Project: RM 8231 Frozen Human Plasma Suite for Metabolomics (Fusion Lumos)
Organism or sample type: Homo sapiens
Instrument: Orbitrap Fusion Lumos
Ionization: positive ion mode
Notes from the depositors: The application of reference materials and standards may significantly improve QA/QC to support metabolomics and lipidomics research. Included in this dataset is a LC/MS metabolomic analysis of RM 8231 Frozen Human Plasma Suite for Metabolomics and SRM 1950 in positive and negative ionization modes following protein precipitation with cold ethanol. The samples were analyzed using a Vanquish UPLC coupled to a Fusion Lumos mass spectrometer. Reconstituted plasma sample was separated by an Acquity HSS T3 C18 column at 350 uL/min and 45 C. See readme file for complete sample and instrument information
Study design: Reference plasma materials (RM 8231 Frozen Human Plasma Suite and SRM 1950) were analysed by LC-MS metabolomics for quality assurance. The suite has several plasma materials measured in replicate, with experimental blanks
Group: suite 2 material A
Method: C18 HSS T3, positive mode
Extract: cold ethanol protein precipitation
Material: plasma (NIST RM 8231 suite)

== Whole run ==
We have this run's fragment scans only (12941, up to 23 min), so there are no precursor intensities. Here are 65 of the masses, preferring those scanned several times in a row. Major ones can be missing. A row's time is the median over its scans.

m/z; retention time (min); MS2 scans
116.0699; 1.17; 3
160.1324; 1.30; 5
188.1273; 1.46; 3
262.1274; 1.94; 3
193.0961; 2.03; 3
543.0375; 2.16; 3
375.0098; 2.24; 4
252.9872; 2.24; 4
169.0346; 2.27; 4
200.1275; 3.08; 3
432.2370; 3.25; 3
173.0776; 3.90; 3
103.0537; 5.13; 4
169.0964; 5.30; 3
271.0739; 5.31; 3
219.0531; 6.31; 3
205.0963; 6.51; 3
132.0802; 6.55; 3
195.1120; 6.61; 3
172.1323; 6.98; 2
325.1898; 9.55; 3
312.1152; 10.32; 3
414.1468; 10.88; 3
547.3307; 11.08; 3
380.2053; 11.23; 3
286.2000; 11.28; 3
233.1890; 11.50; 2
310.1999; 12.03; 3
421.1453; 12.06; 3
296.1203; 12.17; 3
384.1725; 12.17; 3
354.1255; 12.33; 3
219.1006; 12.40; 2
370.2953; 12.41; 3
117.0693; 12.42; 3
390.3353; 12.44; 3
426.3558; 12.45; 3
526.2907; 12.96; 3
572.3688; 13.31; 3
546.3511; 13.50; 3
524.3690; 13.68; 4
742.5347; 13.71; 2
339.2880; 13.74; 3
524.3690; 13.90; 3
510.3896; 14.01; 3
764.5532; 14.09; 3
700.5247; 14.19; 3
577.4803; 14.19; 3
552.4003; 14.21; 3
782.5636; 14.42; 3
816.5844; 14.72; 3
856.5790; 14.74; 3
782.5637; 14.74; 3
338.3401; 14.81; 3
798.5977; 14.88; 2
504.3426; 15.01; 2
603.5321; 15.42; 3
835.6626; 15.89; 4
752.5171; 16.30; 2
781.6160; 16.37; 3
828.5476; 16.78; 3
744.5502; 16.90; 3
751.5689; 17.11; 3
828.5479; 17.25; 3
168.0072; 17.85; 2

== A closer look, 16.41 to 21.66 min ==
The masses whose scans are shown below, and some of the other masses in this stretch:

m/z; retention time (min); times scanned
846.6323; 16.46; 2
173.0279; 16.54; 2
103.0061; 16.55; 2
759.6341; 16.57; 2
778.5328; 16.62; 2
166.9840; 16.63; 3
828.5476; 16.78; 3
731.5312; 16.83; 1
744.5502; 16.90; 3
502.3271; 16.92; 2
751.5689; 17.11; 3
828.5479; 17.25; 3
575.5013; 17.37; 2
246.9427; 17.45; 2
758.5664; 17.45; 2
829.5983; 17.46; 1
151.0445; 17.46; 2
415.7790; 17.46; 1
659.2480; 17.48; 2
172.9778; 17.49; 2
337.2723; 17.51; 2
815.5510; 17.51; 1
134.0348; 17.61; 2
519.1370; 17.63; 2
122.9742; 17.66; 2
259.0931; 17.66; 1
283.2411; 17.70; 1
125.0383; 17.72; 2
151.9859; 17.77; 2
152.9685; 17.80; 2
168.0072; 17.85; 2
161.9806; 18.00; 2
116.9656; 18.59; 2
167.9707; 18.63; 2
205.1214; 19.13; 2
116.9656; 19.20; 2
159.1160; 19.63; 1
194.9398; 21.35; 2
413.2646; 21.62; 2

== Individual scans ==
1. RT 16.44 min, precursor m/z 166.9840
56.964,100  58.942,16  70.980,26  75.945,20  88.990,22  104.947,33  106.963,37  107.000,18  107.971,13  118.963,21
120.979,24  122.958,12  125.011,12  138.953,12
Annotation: Reads as inorganic or metal-containing ion. Estimated probability 0.80.

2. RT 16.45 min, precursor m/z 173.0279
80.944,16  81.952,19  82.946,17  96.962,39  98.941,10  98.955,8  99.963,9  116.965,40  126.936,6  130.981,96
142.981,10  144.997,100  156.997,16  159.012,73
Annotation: Reads as inorganic or metal-containing ion. This scan alone may not settle the call. Estimated probability 0.78.

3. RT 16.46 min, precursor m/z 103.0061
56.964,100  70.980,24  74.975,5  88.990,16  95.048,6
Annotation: Likely calcium adduct ion: CaC2H7O2+. Estimated probability 0.87.

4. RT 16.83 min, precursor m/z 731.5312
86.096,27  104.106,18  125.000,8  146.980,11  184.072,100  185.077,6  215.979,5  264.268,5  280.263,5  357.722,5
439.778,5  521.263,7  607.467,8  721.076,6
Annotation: Fragments with one fitting formula: 104.106 C5H14NO+, 86.096 C5H12N+. Commonly read as 104.106 (choline), though other structures fit. No formula scored well. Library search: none.

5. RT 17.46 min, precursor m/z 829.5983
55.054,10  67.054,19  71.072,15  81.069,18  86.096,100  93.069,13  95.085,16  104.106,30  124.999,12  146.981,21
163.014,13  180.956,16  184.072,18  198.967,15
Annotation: Fragments with one fitting formula: 104.106 C5H14NO+, 95.085 C7H11+, 93.069 C7H9+, 86.096 C5H12N+, 81.069 C6H9+, 67.054 C5H7+, 55.054 C4H7+. Commonly read as 104.106 (choline), though other structures fit. No formula scored well. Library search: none.

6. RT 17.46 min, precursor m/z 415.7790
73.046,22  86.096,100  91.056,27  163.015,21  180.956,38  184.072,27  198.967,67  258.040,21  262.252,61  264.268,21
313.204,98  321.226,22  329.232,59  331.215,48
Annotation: Fragments with one fitting formula: 86.096 C5H12N+. No formula scored well. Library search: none.

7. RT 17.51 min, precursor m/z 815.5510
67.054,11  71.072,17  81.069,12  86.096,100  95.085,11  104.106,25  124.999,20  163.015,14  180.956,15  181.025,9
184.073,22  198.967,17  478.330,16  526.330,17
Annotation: Fragments with one fitting formula: 104.106 C5H14NO+, 95.085 C7H11+, 86.096 C5H12N+, 81.069 C6H9+, 67.054 C5H7+. Commonly read as 104.106 (choline), though other structures fit. No formula scored well. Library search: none.

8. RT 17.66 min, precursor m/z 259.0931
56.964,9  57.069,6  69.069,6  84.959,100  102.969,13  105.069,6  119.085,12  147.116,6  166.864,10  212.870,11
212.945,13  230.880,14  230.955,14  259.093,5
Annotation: Fragments with one fitting formula: 147.116 C11H15+, 119.085 C9H11+, 105.069 C8H9+, 69.069 C5H9+, 57.069 C4H9+. No formula scored well. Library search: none.

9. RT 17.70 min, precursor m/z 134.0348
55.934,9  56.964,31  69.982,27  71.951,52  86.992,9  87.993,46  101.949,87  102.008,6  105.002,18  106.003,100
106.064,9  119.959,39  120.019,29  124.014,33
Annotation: Losses from the precursor: C2H4 to 106.003, C2H6O to 87.993. No formula scored well. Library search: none.

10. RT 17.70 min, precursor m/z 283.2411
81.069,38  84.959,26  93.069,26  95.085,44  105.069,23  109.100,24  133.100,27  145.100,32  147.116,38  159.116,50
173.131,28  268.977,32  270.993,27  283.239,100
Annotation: Tentative composition C21H31+. Estimated probability 0.55.
Peak formulas, by exact mass:
81.069 = C6H9+
93.069 = C7H9+
95.085 = C7H11+
105.069 = C8H9+
109.100 = C8H13+
133.100 = C10H13+
145.100 = C11H13+
147.116 = C11H15+
159.116 = C12H15+
173.131 = C13H17+
283.239 = C21H31+ precursor

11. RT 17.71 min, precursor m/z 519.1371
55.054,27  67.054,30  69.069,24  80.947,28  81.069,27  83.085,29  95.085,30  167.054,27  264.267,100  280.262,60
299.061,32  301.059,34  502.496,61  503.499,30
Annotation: Reads as siloxane background ion. This scan alone may not settle the call. Estimated probability 0.93.

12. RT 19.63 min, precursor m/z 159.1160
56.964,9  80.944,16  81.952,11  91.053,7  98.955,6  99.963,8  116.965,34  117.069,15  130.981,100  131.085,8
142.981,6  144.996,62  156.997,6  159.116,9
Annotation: Composition C12H15+; not identified further. May be an in-source fragment. Some main peaks are unassigned, so the spectrum may be mixed.

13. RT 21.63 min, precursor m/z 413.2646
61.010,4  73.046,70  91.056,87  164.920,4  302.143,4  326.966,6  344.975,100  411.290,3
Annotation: Composition C24H38NaO4+; not identified further. This scan alone may not settle the call. Some main peaks are unassigned, so the spectrum may be mixed.

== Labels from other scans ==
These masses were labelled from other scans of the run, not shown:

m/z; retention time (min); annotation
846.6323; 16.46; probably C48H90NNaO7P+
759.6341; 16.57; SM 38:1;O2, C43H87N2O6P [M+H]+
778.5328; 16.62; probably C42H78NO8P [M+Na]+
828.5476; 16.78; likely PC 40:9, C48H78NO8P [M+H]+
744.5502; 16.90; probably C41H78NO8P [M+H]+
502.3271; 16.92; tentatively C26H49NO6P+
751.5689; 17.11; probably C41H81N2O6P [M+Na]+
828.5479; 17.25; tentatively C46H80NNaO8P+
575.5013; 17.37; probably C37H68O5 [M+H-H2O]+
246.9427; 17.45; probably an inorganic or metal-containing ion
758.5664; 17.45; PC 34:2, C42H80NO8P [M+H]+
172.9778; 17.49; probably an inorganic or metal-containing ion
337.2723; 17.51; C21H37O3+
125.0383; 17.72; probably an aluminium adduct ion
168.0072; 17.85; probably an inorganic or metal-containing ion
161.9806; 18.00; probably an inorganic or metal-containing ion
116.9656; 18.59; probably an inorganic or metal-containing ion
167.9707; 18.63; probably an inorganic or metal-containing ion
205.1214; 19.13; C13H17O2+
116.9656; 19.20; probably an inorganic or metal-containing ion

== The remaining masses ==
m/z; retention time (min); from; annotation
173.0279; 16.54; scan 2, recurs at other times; probably an inorganic or metal-containing ion (perhaps background, or a peak's tail)
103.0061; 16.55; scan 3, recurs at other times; probably a calcium adduct ion (perhaps background, or a peak's tail)
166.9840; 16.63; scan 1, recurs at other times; probably an inorganic or metal-containing ion (perhaps background, or a peak's tail)
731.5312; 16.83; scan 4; unassigned
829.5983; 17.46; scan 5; unassigned
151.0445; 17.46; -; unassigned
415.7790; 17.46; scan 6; unassigned
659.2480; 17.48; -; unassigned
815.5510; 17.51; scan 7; unassigned
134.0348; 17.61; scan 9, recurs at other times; unassigned (perhaps background, or a peak's tail)
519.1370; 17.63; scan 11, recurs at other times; probably a siloxane background ion (perhaps background, or a peak's tail)
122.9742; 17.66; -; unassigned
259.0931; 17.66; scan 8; unassigned
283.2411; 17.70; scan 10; tentatively C21H31+
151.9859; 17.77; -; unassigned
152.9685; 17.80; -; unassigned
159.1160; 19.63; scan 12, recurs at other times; probably C12H15+ (the spectrum may be mixed) (perhaps background, or a peak's tail)
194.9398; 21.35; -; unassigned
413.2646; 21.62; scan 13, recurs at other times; probably C24H38NaO4+ (the spectrum may be mixed) (perhaps background, or a peak's tail)